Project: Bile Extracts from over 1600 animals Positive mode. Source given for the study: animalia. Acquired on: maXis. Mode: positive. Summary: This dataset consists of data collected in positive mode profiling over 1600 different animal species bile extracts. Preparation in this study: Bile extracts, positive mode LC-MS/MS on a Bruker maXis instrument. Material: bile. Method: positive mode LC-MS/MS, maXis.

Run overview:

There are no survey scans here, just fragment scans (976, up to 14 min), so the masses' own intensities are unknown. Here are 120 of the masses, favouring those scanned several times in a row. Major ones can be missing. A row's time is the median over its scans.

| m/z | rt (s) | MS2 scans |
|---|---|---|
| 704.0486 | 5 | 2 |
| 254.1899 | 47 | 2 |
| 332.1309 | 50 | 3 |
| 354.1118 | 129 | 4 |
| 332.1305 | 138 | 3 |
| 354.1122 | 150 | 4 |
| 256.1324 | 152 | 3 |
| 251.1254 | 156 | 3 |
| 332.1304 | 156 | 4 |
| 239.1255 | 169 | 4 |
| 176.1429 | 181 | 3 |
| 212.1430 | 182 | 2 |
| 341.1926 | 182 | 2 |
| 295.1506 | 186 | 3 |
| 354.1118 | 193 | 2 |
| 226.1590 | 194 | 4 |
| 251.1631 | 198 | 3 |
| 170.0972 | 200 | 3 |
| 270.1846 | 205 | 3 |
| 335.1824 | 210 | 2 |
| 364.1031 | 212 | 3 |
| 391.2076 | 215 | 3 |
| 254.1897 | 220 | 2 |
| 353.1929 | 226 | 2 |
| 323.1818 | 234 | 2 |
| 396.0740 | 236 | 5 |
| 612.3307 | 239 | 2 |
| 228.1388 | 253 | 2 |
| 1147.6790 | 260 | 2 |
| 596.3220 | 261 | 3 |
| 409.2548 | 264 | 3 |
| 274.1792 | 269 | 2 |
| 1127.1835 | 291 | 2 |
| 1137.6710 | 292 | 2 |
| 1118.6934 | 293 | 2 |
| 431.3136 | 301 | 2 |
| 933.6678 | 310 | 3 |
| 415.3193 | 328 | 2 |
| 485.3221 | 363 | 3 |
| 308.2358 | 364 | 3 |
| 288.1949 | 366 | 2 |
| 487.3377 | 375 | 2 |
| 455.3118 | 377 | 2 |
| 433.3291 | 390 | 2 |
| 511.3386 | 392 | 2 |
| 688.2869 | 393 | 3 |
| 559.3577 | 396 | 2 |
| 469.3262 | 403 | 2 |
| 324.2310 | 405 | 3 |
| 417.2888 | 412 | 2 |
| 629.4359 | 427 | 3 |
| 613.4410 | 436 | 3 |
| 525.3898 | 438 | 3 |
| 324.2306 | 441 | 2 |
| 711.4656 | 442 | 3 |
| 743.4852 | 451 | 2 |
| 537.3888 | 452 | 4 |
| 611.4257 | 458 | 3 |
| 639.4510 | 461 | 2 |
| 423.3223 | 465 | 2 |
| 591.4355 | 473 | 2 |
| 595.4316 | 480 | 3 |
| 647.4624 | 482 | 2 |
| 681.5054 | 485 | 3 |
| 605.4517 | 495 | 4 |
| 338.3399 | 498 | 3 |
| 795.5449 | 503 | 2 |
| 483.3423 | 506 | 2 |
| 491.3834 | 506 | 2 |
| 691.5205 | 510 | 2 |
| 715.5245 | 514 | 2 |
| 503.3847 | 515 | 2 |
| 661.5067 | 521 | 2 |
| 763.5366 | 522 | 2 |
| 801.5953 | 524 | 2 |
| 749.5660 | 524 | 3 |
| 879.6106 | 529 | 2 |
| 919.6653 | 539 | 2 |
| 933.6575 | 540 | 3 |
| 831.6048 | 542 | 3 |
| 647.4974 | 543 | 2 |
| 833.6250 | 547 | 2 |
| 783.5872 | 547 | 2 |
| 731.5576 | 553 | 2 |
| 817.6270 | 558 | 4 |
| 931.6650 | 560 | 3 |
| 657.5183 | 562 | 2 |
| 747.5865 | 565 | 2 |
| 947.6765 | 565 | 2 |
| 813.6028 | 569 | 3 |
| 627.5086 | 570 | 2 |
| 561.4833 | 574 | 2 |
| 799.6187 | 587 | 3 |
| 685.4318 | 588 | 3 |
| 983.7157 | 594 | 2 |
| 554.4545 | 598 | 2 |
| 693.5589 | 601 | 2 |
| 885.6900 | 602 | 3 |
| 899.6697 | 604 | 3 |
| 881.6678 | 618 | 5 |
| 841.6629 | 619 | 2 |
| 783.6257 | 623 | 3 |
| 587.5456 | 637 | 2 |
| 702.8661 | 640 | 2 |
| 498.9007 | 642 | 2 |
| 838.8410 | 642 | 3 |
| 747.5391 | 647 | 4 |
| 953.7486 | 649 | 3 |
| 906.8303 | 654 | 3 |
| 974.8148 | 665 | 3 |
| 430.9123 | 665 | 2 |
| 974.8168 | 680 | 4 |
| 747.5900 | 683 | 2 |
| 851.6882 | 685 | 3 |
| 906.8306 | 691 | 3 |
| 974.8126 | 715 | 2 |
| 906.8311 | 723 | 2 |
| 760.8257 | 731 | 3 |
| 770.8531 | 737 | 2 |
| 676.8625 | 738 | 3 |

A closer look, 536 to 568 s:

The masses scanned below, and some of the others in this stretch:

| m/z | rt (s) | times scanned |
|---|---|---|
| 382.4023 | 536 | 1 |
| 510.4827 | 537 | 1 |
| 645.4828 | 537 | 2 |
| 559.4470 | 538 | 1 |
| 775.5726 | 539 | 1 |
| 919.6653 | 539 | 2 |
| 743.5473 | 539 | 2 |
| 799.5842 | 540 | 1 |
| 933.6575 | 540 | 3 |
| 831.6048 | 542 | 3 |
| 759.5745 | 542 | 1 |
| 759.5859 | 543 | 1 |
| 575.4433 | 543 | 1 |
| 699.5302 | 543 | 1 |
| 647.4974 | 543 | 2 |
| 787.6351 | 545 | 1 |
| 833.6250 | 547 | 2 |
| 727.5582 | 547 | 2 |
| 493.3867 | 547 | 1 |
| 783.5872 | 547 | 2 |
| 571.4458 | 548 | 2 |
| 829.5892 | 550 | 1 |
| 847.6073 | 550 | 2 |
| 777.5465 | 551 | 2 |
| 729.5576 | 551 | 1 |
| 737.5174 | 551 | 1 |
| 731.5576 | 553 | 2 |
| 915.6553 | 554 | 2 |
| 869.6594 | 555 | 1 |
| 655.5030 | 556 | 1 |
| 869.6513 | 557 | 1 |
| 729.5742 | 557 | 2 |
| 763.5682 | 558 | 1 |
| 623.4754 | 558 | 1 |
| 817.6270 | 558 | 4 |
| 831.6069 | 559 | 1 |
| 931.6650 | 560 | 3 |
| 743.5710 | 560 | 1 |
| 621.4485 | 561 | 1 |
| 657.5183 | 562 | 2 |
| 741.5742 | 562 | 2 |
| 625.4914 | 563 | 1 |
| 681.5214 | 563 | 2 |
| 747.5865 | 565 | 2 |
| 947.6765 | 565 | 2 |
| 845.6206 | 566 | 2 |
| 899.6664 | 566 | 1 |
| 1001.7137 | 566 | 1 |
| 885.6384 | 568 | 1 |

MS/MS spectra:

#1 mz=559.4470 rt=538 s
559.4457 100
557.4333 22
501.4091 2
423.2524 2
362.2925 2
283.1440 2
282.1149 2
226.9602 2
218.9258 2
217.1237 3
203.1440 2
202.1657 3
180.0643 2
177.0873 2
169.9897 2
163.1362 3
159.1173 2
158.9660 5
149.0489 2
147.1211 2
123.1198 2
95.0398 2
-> Ion formula C34H64KO3+; adduct and structure open. This ion alone may not settle the call.

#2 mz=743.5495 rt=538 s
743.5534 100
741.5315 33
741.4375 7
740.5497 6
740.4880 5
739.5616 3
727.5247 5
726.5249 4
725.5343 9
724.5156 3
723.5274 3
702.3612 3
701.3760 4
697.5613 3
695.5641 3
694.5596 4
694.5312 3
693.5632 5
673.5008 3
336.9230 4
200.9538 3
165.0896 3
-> Tentative composition C42H80O8P+. This ion alone may not settle the call.

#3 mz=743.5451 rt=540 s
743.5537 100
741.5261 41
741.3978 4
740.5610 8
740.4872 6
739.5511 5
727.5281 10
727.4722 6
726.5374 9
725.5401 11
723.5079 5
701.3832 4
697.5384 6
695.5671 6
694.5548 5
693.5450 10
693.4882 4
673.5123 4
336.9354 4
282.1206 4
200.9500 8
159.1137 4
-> Tentative composition C41H77NO8P+. The selected precursor is its M+1 isotope peak.

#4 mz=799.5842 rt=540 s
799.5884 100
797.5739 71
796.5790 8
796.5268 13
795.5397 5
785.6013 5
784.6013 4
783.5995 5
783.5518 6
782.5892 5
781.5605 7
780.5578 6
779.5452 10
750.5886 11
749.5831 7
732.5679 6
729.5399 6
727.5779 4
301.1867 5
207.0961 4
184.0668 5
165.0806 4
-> Tentative composition C42H85N2NaO8P+. This ion alone may not settle the call.

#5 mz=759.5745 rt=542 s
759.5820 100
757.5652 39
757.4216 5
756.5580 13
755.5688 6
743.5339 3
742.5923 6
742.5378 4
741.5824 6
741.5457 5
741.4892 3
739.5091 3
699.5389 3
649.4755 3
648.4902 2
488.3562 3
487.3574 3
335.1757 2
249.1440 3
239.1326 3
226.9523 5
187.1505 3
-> Tentative composition C42H81NO8P+. The selected precursor is its M+1 isotope peak.

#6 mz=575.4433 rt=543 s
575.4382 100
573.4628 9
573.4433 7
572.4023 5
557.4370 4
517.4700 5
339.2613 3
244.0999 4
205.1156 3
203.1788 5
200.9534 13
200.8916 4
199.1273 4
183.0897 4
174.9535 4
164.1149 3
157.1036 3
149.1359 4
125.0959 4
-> Ion formula C34H64KO4+; adduct and structure open. This ion alone may not settle the call.

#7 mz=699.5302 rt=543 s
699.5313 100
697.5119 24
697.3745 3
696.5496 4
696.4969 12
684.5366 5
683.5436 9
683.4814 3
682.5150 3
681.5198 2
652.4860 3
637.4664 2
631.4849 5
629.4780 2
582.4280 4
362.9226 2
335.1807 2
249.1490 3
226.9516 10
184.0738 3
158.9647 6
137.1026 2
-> Tentative composition C45H72NaO4+. This ion alone may not settle the call.

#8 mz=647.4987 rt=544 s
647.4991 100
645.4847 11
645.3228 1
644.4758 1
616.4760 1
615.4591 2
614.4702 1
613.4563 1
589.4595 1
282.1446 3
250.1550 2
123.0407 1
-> Ranked ion formulas (unconfirmed): C38H67N2O6+ 0.10. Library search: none.

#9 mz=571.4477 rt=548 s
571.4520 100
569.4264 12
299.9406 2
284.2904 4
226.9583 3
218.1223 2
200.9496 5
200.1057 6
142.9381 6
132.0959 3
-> Tentative composition C35H64KO3+. This ion alone may not settle the call.

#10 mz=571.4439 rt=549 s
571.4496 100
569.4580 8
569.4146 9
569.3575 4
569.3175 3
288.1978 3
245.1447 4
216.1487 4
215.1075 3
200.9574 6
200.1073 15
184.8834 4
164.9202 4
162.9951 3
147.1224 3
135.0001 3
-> Tentative composition C35H64KO3+. This ion alone may not settle the call.

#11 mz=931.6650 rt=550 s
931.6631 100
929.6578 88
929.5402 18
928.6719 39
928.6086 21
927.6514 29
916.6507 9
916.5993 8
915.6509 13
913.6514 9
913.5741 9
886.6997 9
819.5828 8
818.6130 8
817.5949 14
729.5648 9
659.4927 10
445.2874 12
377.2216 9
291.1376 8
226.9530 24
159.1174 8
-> Precursor loses H2O to 913.6514. By mass alone: 159.1174 C12H15+. Formula: undetermined. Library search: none.

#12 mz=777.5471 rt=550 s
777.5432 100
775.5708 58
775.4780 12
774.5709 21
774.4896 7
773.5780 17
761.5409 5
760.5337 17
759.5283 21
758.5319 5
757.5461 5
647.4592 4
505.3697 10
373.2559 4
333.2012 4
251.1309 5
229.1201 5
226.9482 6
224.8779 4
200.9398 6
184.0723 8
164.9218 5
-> Tentative composition C45H78O8P+. This ion alone may not settle the call.

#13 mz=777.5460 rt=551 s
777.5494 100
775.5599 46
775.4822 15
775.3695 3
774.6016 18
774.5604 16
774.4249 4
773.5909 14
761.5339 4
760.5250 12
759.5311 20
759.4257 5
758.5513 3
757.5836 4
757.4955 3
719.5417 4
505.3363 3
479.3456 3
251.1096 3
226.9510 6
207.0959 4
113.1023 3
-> Precursor loses NH3 to 760.5250, H2O to 759.5311. Formula: undetermined. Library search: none.

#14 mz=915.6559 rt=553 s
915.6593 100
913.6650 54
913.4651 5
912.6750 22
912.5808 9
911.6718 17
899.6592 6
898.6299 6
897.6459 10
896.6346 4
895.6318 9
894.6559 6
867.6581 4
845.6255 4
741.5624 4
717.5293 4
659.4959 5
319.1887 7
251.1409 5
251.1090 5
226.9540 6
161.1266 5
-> Precursor loses NH3 to 898.6299, H2O to 897.6459. Formula: undetermined. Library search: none.

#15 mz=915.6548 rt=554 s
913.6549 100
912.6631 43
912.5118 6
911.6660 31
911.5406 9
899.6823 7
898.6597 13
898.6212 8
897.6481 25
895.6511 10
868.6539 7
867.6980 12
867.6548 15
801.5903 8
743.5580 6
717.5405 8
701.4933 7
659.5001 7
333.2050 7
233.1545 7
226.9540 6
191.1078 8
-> Precursor loses H2O to 897.6481, HF to 895.6511, CH4S to 867.6548. Formula: undetermined. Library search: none.

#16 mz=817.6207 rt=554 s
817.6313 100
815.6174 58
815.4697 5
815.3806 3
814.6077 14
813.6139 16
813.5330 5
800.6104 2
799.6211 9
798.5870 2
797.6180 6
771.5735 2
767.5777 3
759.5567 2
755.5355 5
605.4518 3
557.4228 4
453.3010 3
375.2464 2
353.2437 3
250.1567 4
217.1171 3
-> Tentative composition C45H88N2O8P+.

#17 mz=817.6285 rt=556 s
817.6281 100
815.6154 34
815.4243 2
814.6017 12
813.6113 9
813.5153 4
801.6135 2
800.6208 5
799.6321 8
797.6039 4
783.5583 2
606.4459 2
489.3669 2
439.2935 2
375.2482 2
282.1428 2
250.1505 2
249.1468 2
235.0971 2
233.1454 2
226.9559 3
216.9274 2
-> Tentative composition C45H88N2O8P+. The selected precursor is its M+2 isotope peak.

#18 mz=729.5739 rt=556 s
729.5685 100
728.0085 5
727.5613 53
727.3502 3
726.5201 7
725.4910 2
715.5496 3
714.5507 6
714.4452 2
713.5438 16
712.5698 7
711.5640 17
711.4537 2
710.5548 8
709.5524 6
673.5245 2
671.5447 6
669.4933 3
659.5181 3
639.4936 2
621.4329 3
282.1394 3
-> Precursor loses H2O to 711.5640. Ranked ion formulas (unconfirmed): C44H77N2O6+ 0.14. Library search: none.

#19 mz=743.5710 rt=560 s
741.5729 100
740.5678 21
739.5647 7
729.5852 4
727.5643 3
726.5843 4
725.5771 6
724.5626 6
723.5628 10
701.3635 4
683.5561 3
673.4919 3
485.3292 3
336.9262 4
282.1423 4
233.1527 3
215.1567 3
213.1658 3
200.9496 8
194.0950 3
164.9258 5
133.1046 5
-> Tentative composition C39H81N2NaO7P+. A better scan would help confirm this.

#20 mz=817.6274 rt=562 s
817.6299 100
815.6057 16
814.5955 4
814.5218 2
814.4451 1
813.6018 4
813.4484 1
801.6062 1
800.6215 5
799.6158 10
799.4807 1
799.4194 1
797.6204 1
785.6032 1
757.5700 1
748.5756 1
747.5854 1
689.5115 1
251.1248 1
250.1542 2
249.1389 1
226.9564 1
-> Tentative composition C45H88N2O8P+. The selected precursor is its M+2 isotope peak.

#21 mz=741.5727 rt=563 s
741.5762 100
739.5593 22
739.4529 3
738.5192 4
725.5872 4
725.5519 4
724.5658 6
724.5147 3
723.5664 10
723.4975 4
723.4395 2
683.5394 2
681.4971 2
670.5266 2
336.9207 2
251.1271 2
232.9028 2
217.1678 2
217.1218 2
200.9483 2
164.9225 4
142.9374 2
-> Precursor loses H2O to 723.5664. Formula: undetermined. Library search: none.

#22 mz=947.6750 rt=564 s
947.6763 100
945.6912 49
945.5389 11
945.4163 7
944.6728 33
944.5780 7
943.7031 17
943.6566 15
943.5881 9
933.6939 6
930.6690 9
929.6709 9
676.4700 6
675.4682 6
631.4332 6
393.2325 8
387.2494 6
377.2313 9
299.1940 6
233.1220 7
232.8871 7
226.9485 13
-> Tentative composition C55H97KNaO8+. This ion alone may not settle the call. Much of the strong signal is not assigned to this ion.

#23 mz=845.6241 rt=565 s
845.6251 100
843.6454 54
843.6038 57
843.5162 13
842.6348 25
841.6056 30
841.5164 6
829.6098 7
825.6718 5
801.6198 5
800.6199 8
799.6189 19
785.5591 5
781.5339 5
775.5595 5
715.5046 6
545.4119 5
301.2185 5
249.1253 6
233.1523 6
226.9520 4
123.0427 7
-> Precursor loses CH2O2 to 799.6189. Formula: undetermined. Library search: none.

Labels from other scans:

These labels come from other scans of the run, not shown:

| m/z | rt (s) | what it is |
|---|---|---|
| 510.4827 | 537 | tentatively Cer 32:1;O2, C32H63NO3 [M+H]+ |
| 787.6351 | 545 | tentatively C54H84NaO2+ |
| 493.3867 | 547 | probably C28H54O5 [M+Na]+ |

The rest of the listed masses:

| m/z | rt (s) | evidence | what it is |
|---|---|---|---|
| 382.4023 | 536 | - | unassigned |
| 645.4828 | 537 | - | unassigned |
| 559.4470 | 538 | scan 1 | probably C34H64KO3+ |
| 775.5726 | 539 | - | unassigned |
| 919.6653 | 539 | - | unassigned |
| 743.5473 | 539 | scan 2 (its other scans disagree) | tentatively C42H80O8P+ |
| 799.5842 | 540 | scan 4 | tentatively C42H85N2NaO8P+ |
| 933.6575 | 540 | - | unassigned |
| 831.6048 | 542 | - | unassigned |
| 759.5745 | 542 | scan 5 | perhaps an isotope peak of C42H81NO8P+ |
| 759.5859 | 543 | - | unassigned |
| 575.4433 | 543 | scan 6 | probably C34H64KO4+ |
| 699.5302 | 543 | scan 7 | tentatively C45H72NaO4+ |
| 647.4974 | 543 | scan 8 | unassigned |
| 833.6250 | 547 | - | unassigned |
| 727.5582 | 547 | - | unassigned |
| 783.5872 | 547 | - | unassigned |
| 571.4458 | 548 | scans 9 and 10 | tentatively C35H64KO3+ |
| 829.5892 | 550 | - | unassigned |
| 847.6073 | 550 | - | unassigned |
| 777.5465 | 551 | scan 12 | tentatively C45H78O8P+ |
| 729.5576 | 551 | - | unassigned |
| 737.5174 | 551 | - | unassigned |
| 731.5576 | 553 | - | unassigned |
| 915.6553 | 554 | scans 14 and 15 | unassigned |
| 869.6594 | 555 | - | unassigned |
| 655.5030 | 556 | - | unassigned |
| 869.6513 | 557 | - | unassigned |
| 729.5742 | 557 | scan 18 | unassigned |
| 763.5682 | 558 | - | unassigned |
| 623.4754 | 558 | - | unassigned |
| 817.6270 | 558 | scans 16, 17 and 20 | perhaps an isotope peak of C45H88N2O8P+ |
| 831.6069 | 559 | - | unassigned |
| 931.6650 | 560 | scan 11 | unassigned |
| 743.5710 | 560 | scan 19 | tentatively C39H81N2NaO7P+ |
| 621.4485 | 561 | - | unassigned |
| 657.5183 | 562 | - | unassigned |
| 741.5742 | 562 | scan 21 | unassigned |
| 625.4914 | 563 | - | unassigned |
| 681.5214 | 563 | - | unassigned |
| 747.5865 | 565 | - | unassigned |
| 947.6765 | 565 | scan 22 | tentatively C55H97KNaO8+ (the spectrum may be mixed) |
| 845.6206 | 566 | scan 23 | unassigned |
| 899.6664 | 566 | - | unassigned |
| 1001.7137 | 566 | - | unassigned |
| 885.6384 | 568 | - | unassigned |